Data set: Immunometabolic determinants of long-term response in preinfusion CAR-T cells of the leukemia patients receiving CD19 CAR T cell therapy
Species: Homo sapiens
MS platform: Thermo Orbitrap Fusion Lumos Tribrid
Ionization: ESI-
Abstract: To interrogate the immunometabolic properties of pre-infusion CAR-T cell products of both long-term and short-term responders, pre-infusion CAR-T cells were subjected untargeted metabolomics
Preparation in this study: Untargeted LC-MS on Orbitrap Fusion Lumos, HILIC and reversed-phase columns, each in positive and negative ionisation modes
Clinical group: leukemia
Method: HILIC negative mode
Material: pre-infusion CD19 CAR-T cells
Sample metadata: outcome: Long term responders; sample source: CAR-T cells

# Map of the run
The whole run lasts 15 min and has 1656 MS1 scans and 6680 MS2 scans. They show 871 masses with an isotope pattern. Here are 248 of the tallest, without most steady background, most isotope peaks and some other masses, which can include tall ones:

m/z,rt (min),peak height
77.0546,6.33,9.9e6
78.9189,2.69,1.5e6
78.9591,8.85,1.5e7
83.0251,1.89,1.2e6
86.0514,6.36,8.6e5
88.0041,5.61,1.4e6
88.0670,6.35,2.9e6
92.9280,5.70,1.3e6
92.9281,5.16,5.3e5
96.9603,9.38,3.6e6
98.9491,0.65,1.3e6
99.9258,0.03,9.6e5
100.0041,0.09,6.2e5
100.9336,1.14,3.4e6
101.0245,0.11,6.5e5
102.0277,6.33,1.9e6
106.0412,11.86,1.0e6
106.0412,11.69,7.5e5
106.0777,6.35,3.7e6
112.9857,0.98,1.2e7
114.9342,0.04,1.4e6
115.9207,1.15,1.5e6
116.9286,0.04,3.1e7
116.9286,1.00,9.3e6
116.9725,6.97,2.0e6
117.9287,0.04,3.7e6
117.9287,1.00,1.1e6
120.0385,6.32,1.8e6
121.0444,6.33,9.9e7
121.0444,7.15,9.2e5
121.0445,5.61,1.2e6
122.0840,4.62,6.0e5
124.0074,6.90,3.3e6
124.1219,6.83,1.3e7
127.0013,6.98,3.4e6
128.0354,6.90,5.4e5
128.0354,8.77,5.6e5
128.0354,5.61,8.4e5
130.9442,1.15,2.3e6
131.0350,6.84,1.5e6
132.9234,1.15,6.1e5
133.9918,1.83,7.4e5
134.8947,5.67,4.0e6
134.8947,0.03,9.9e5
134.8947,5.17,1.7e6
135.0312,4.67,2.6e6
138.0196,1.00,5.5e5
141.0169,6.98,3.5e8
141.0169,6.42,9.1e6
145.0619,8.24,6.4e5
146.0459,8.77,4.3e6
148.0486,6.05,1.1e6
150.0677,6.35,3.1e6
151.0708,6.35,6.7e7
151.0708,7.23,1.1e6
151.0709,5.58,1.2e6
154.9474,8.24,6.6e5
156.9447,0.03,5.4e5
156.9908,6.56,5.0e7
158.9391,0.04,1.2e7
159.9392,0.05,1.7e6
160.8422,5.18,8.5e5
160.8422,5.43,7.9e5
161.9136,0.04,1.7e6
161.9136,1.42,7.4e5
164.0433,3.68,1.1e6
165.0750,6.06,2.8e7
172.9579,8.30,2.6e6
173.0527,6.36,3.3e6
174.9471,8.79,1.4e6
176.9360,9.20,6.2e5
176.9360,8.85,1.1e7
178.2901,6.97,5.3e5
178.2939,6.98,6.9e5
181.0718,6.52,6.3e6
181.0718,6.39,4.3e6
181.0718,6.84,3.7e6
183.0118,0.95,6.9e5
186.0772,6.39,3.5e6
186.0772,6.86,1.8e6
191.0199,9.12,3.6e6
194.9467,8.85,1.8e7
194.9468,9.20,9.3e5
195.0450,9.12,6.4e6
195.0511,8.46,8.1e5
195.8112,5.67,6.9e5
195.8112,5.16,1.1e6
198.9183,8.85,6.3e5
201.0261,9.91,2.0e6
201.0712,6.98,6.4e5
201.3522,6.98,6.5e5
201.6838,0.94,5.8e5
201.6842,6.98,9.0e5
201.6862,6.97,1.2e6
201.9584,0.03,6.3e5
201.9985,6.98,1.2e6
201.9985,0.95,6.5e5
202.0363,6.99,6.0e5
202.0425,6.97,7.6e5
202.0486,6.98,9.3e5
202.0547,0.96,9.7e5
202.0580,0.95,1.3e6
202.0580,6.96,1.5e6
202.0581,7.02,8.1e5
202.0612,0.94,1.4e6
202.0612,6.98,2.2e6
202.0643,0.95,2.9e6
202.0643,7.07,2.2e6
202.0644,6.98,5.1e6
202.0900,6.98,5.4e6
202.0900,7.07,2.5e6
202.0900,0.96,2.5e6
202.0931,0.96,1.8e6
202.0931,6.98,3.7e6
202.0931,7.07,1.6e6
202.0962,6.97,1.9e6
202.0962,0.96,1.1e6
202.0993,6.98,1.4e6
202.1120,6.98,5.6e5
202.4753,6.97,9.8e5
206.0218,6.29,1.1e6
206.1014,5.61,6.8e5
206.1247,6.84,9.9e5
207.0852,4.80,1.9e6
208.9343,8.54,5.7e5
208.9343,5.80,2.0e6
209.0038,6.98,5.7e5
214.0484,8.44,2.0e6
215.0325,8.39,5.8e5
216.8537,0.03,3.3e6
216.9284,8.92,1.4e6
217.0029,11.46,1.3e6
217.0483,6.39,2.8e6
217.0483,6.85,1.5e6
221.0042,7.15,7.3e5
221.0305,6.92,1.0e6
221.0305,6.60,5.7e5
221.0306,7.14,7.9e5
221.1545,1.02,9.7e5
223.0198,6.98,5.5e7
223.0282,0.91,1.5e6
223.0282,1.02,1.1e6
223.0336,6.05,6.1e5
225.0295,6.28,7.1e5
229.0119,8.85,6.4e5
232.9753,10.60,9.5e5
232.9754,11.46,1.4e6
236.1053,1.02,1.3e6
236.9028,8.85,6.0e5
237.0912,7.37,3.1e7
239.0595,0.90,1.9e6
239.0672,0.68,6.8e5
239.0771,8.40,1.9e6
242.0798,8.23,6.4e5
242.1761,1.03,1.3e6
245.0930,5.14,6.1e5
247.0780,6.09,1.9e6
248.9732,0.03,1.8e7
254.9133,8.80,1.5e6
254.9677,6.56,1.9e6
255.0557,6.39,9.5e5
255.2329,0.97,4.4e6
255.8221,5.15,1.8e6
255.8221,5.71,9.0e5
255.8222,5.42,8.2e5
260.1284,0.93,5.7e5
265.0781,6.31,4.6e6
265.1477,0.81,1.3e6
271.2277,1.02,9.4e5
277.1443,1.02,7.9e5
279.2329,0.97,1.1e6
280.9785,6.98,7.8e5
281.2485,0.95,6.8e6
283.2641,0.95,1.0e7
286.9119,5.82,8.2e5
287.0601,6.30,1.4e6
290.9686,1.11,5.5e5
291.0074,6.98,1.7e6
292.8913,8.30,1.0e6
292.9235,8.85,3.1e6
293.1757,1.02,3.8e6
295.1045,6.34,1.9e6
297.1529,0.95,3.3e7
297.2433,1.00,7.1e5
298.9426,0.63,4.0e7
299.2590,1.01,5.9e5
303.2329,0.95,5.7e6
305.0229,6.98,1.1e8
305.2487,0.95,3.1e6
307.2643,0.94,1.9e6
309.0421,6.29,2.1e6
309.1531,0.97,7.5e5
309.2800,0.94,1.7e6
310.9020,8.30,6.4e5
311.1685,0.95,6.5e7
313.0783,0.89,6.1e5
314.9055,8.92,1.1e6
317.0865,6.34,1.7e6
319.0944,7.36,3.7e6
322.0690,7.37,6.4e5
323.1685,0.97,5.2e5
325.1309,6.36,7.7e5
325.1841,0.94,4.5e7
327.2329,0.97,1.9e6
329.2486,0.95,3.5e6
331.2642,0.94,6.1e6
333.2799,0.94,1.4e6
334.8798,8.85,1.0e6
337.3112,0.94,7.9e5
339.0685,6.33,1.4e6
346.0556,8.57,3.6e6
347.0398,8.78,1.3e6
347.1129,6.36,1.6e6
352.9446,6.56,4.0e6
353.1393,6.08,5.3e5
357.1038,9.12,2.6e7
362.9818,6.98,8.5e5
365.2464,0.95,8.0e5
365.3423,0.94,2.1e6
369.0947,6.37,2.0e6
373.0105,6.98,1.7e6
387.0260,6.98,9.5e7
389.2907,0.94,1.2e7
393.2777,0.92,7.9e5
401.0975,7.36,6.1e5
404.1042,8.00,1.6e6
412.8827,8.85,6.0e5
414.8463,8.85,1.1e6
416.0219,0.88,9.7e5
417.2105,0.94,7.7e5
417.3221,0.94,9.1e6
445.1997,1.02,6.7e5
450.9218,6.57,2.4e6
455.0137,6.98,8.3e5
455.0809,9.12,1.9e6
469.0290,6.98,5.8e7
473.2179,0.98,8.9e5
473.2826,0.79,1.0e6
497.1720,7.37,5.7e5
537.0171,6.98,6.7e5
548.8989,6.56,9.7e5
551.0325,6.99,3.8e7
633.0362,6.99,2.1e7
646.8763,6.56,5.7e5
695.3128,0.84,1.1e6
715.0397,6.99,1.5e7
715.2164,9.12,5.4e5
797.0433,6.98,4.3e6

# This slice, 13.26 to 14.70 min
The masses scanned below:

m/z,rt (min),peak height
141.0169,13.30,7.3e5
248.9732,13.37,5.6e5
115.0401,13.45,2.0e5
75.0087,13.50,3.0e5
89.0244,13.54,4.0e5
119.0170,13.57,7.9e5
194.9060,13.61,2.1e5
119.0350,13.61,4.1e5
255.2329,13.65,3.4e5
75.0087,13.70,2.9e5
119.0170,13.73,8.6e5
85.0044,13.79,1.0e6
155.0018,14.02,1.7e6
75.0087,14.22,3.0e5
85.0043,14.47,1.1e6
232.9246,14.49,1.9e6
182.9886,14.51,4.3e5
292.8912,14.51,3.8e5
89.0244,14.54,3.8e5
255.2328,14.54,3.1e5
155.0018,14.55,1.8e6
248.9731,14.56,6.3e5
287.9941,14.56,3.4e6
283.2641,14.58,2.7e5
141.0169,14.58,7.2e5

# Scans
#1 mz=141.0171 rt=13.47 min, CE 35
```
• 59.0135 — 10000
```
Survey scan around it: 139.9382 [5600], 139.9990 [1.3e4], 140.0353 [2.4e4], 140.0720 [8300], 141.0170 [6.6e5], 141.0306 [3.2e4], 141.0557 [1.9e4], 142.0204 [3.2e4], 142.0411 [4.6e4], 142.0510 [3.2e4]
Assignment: C4H6NaO4-; most likely C4H8O4 as [M+Na-2H]-. No structure assigned. Another ion of the same compound would help confirm this. Confidence 0.83.
Assigned peaks:
  59.0135 = C2H3O2- (loss of C2H3NaO2)

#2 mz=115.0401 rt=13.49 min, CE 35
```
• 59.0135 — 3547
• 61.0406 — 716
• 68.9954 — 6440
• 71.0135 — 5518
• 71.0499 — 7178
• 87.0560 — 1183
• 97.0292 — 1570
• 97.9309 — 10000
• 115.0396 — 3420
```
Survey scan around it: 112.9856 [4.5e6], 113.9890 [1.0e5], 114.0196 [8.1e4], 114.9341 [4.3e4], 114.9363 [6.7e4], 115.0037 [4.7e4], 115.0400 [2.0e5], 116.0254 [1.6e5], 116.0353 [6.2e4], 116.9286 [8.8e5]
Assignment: The ion is C5H7O3-. Confidence 1.00. The spectrum may be mixed.
Assigned peaks:
  59.0135 = C2H3O2- (loss of C3H4O)
  71.0135 = C3H3O2- (loss of C2H4O)
  71.0499 = C4H7O- (loss of CO2)
  97.0292 = C5H5O2- (loss of H2O)
  115.0396 = C5H7O3- precursor

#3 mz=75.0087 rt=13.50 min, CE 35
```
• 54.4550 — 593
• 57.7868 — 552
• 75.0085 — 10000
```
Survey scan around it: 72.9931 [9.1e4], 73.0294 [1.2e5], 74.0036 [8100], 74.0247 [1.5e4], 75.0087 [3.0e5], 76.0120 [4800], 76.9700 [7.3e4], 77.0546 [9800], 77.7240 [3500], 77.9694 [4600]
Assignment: The ion is C2H3O3-. A better scan would help confirm this.

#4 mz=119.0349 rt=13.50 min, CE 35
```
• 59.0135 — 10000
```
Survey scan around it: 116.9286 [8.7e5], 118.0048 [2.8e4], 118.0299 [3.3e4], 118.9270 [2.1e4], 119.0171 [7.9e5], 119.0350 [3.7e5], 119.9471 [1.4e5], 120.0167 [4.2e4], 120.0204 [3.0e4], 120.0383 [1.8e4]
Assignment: The ion is C4H7O4-. Confidence 1.00. The spectrum may be mixed.
Assigned peaks:
  59.0135 = C2H3O2- (loss of C2H4O2)

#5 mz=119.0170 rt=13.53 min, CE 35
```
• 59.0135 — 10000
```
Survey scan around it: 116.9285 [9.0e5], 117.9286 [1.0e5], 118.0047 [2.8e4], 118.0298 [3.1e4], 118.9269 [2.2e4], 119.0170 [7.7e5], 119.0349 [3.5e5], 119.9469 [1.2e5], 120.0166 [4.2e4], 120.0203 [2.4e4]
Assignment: C4H7O2S-; most likely C4H8O2S as [M-H]-. No structure assigned. Confidence 0.89.
Chance of each structure for C4H8O2S [M-H]-:
  3-(Methylthio)propionic acid, CSCCC(=O)O, p=0.16
  2-sulfanylethyl acetate, CC(=O)OCCS, p=0.03
  none of these, p=0.81
Assigned peaks:
  59.0135 = C2H3O2- (loss of C2H4S)

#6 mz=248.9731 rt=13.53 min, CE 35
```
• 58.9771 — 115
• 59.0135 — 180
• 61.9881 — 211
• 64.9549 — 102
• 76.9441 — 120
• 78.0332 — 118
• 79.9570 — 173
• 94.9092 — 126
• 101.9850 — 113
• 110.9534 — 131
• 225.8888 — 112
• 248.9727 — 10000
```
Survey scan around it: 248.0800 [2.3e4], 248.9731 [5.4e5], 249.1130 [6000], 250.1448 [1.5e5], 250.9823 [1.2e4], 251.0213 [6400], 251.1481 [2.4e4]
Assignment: Reads as inorganic or metal-containing ion. Confidence 0.65.

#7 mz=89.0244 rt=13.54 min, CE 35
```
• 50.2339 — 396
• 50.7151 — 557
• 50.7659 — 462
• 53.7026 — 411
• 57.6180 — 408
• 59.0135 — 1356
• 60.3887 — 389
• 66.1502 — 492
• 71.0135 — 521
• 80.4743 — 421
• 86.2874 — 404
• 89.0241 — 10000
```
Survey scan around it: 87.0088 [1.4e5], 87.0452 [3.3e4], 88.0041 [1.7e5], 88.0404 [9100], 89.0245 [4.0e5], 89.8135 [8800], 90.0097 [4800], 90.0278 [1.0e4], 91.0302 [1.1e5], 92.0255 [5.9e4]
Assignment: C3H5O3-; most likely C3H6O3 as [M-H]-. No structure assigned.

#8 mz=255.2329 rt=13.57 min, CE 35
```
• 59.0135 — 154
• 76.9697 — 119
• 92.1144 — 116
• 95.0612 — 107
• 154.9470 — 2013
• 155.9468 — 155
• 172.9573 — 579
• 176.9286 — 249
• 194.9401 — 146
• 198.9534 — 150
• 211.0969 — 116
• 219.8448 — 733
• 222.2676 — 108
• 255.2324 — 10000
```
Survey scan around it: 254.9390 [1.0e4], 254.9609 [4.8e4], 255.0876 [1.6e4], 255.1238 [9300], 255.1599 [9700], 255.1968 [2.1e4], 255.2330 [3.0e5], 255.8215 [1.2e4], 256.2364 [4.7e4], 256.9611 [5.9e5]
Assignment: The ion is C16H31O2-.

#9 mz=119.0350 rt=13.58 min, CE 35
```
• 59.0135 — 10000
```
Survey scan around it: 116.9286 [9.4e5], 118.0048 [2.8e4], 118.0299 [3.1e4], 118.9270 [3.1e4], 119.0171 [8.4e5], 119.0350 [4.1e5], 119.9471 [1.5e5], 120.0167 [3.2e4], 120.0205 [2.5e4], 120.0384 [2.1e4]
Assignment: The ion is C4H7O4-. Confidence 1.00. The spectrum may be mixed.
Assigned peaks:
  59.0135 = C2H3O2- (loss of C2H4O2)

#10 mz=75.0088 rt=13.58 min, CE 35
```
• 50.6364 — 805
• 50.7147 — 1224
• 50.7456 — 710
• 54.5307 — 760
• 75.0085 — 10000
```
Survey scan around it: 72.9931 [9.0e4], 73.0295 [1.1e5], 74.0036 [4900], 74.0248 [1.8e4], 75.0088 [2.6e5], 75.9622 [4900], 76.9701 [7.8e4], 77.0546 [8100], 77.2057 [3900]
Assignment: The ion is C2H3O3-. A better scan would help confirm this.

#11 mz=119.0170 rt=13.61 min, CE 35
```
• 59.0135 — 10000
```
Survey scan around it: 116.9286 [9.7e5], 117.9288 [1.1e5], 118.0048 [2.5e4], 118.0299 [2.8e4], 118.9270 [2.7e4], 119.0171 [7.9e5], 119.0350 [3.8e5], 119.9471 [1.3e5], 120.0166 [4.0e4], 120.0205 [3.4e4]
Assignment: C4H7O2S-; most likely C4H8O2S as [M-H]-. No structure assigned. Confidence 0.89.
Chance of each structure for C4H8O2S [M-H]-:
  3-(Methylthio)propionic acid, CSCCC(=O)O, p=0.16
  2-sulfanylethyl acetate, CC(=O)OCCS, p=0.03
  none of these, p=0.81
Assigned peaks:
  59.0135 = C2H3O2- (loss of C2H4S)

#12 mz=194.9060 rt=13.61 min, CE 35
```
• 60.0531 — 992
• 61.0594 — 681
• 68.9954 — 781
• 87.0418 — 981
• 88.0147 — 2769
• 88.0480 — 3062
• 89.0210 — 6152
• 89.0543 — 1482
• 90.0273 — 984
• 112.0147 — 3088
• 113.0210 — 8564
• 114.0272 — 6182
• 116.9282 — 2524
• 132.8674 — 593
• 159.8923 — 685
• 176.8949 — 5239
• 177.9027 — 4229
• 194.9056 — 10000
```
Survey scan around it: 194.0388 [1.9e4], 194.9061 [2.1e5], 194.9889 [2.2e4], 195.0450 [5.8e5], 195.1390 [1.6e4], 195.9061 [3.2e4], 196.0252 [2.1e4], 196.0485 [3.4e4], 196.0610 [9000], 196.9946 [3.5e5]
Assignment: Reads as metal adduct ion. Confidence 0.85. The spectrum may be mixed.

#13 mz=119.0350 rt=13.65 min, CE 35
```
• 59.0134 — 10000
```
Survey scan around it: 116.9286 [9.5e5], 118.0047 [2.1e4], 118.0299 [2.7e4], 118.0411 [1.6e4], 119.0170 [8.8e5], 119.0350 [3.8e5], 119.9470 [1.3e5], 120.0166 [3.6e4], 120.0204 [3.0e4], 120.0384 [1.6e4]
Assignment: The ion is C4H7O4-. Confidence 1.00. The spectrum may be mixed.
Assigned peaks:
  59.0134 = C2H3O2- (loss of C2H4O2)

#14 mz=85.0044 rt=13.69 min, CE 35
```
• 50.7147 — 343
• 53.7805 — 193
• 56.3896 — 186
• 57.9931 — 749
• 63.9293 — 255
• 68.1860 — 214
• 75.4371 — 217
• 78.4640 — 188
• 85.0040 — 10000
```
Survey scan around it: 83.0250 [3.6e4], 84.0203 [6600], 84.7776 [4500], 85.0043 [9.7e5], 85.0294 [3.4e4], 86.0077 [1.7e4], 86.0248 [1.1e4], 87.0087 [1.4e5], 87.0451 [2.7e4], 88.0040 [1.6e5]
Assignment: The ion is C2HN2O2-. A better scan would help confirm this.

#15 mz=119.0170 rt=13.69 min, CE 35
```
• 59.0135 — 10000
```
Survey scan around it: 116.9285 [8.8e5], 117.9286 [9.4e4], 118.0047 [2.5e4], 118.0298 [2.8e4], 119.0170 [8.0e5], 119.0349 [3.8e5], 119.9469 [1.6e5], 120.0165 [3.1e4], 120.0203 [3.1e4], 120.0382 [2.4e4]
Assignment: C4H7O2S-; most likely C4H8O2S as [M-H]-. No structure assigned. Confidence 0.89.
Chance of each structure for C4H8O2S [M-H]-:
  3-(Methylthio)propionic acid, CSCCC(=O)O, p=0.16
  2-sulfanylethyl acetate, CC(=O)OCCS, p=0.03
  none of these, p=0.81
Assigned peaks:
  59.0135 = C2H3O2- (loss of C2H4S)

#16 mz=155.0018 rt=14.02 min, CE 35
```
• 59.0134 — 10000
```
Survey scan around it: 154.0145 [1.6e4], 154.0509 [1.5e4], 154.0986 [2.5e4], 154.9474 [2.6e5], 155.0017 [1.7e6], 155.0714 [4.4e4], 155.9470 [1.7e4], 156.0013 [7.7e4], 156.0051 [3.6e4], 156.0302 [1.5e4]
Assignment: Best ion formula, uncertain: C3H7O5S-. The call may need more than this one scan. Confidence 0.84.
Chance of each structure for C3H8O5S [M-H]-:
  LLQ, O=S(=O)(O)CC(O)CO, p=0.45
  2,2-dihydroxypropane-1-sulfonic acid, CC(O)(O)CS(=O)(=O)O, p=0.03
  none of these, p=0.52
Assigned peaks:
  59.0134 = C2H3O2- (loss of CH4O3S)

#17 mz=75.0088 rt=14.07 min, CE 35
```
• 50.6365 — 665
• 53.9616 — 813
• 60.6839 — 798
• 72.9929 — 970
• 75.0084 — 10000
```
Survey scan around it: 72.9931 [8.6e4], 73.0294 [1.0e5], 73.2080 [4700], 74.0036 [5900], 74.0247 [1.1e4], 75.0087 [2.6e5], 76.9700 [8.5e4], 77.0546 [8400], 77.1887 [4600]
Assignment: The ion is C2H3O3-. A better scan would help confirm this.

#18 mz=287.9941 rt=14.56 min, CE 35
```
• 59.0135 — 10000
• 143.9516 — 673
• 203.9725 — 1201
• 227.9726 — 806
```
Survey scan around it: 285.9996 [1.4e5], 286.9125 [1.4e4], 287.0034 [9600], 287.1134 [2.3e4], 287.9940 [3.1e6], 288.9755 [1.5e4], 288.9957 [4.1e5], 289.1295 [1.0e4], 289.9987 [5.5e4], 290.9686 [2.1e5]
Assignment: Low-mass fragments fit 59.0135 C2H3O2-. Formula candidates: C8H8N3O5P2- 0.15.

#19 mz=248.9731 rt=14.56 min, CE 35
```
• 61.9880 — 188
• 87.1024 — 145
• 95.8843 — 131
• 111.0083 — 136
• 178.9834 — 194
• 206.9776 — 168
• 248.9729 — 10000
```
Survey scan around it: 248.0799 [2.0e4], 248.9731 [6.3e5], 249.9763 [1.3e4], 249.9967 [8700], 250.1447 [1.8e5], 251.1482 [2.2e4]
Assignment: Reads as inorganic or metal-containing ion. A better scan would help confirm this. Confidence 0.78.

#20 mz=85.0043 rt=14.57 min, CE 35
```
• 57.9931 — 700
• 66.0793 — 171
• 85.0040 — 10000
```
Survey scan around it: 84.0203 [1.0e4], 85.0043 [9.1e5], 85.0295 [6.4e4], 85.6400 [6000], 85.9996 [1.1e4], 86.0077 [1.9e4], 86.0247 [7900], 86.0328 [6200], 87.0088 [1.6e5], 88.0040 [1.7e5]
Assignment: C2HN2O2-; most likely C2H2N2O2 as [M-H]-. No structure assigned. A better scan would help confirm this. Confidence 0.86.
Chance of each structure for C2H2N2O2 [M-H]-:
  1-cyano-N-hydroxyformamide, N#CC(=O)NO, p=0.13
  none of these, p=0.87
Assigned peaks:
  57.9931 = CNO2- (loss of HCN)
  85.0040 = C2HN2O2- precursor

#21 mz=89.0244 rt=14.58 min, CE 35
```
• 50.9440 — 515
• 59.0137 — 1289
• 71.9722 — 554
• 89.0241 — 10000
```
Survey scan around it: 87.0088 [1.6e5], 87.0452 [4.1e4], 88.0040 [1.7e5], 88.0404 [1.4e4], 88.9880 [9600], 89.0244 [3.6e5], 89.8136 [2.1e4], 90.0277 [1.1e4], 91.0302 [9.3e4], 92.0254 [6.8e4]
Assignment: C3H5O3-; most likely C3H6O3 as [M-H]-. No structure assigned. Confidence 0.86.
Chance of each structure for C3H6O3 [M-H]-:
  3-hydroxypropionic acid, O=C(O)CCO, p=0.36
  3-(hydroxymethyl)oxiran-2-ol, OCC1OC1O, p=0.10
  Methoxyacetic acid, COCC(=O)O, p=0.09
  none of these, p=0.45
Assigned peaks:
  59.0137 = C2H3O2- (loss of CH2O)
  89.0241 = C3H5O3- precursor

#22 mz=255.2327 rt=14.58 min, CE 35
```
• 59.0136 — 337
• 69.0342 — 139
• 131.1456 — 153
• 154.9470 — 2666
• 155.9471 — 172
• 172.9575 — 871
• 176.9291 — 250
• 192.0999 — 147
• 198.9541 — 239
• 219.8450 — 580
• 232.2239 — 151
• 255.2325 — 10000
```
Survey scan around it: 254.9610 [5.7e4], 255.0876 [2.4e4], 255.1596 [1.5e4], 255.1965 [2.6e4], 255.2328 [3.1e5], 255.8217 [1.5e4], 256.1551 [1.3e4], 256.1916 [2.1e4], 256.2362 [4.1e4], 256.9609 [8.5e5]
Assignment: The ion is C16H31O2-.

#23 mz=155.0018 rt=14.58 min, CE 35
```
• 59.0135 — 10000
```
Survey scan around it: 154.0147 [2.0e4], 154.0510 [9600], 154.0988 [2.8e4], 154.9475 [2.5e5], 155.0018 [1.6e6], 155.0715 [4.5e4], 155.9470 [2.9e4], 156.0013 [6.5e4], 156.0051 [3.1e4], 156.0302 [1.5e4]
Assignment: Best ion formula, uncertain: C3H7O5S-. The call may need more than this one scan. Confidence 0.84.
Chance of each structure for C3H8O5S [M-H]-:
  LLQ, O=S(=O)(O)CC(O)CO, p=0.45
  2,2-dihydroxypropane-1-sulfonic acid, CC(O)(O)CS(=O)(=O)O, p=0.03
  none of these, p=0.52
Assigned peaks:
  59.0135 = C2H3O2- (loss of CH4O3S)

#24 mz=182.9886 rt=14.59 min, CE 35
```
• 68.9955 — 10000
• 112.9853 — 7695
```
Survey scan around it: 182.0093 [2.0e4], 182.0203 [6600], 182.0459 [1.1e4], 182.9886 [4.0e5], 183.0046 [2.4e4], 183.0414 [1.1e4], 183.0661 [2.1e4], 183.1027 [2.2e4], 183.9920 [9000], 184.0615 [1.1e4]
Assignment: The ion is C3HF6O2-. A better scan would help confirm this. Confidence 0.97.
Assigned peaks:
  68.9955 = CF3-
  112.9853 = C2F3O2- (loss of CHF3)

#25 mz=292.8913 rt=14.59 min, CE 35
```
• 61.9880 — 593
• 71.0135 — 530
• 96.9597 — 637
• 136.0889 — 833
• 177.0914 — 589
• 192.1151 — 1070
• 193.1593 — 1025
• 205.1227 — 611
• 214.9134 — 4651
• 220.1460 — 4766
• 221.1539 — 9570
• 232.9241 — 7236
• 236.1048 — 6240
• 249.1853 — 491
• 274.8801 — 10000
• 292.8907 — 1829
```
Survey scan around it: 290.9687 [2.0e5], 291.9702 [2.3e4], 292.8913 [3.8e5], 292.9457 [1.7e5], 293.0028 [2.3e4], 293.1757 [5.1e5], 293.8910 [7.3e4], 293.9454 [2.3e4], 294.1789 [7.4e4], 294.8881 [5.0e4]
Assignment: Reads as inorganic or metal-containing ion. A better scan would help confirm this. Confidence 0.78. The spectrum may be mixed.

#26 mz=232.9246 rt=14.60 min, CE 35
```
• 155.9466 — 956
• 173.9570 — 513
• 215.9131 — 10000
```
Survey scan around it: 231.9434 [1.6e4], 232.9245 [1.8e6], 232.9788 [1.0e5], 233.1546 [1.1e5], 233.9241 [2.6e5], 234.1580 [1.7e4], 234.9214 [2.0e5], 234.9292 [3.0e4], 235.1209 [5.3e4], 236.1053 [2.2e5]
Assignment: Reads as inorganic or metal-containing ion. Confidence 0.80.

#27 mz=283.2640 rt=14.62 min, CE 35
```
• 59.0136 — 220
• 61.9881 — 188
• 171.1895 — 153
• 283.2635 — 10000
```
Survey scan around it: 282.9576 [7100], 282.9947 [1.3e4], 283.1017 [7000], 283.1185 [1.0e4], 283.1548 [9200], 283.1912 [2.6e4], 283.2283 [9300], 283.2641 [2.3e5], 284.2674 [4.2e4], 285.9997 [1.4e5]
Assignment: The ion is C18H35O2-.

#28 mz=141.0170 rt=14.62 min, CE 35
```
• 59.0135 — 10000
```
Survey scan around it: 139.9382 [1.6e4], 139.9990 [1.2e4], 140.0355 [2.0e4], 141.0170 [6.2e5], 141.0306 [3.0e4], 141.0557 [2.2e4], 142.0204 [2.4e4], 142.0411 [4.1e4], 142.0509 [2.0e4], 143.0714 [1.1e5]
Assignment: C4H6NaO4-; most likely C4H8O4 as [M+Na-2H]-. No structure assigned. Another ion of the same compound would help confirm this. Confidence 0.83.
Assigned peaks:
  59.0135 = C2H3O2- (loss of C2H3NaO2)

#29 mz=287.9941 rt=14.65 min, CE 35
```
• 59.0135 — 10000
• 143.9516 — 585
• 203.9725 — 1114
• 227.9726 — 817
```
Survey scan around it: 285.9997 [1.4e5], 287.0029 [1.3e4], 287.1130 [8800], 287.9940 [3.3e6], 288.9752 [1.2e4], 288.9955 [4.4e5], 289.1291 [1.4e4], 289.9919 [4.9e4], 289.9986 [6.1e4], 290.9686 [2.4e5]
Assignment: Low-mass fragments fit 59.0135 C2H3O2-. Formula candidates: C8H8N3O5P2- 0.15.

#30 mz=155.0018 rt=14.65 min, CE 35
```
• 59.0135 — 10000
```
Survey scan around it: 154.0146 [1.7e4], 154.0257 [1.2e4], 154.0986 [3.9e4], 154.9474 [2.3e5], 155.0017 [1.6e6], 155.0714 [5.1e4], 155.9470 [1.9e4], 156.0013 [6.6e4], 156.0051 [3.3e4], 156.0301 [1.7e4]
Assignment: Best ion formula, uncertain: C3H7O5S-. The call may need more than this one scan. Confidence 0.84.
Chance of each structure for C3H8O5S [M-H]-:
  LLQ, O=S(=O)(O)CC(O)CO, p=0.45
  2,2-dihydroxypropane-1-sulfonic acid, CC(O)(O)CS(=O)(=O)O, p=0.03
  none of these, p=0.52
Assigned peaks:
  59.0135 = C2H3O2- (loss of CH4O3S)

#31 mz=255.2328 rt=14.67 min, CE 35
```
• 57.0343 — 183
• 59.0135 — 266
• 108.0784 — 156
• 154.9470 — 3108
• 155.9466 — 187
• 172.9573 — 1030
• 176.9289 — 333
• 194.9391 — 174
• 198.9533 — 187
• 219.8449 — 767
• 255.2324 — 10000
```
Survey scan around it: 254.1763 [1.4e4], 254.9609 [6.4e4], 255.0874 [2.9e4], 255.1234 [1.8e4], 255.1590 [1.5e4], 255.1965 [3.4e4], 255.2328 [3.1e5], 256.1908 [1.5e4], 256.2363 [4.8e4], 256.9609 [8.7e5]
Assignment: The ion is C16H31O2-.

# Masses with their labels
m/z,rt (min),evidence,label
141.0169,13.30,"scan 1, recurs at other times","probably C4H8O4 [M+Na-2H]- (perhaps background, or a peak's tail)"
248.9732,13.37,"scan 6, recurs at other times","probably an inorganic or metal-containing ion (perhaps background, or a peak's tail)"
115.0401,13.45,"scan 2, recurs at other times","C5H7O3- (the spectrum may be mixed) (perhaps background, or a peak's tail)"
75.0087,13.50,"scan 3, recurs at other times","probably C2H3O3- (perhaps background, or a peak's tail)"
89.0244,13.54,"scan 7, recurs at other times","probably C3H6O3 [M-H]- (perhaps background, or a peak's tail)"
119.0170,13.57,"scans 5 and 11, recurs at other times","probably C4H8O2S [M-H]- (perhaps background, or a peak's tail)"
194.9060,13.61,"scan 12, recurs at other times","probably a metal adduct ion (perhaps background, or a peak's tail)"
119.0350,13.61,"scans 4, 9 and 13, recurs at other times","C4H7O4- (the spectrum may be mixed) (perhaps background, or a peak's tail)"
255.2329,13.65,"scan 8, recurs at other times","probably C16H31O2- (perhaps background, or a peak's tail)"
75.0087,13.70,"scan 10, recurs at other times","probably C2H3O3- (perhaps background, or a peak's tail)"
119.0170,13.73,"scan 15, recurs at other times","probably C4H8O2S [M-H]- (perhaps background, or a peak's tail)"
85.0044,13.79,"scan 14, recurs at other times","probably C2HN2O2- (perhaps background, or a peak's tail)"
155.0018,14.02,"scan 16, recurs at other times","tentatively C3H7O5S- (perhaps background, or a peak's tail)"
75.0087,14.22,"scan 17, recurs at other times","probably C2H3O3- (perhaps background, or a peak's tail)"
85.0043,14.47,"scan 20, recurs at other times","probably C2H2N2O2 [M-H]- (perhaps background, or a peak's tail)"
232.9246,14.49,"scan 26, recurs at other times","probably an inorganic or metal-containing ion (perhaps background, or a peak's tail)"
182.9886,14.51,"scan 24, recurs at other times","probably C3HF6O2- (perhaps background, or a peak's tail)"
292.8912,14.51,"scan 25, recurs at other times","probably an inorganic or metal-containing ion (perhaps background, or a peak's tail)"
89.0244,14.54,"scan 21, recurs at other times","probably C3H6O3 [M-H]- (perhaps background, or a peak's tail)"
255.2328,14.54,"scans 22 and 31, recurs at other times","probably C16H31O2- (perhaps background, or a peak's tail)"
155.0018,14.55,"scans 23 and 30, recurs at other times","tentatively C3H7O5S- (perhaps background, or a peak's tail)"
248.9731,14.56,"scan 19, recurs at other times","probably an inorganic or metal-containing ion (perhaps background, or a peak's tail)"
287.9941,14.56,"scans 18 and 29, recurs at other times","unlabelled (perhaps background, or a peak's tail)"
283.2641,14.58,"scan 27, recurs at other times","probably C18H35O2- (perhaps background, or a peak's tail)"
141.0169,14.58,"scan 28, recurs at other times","probably C4H8O4 [M+Na-2H]- (perhaps background, or a peak's tail)"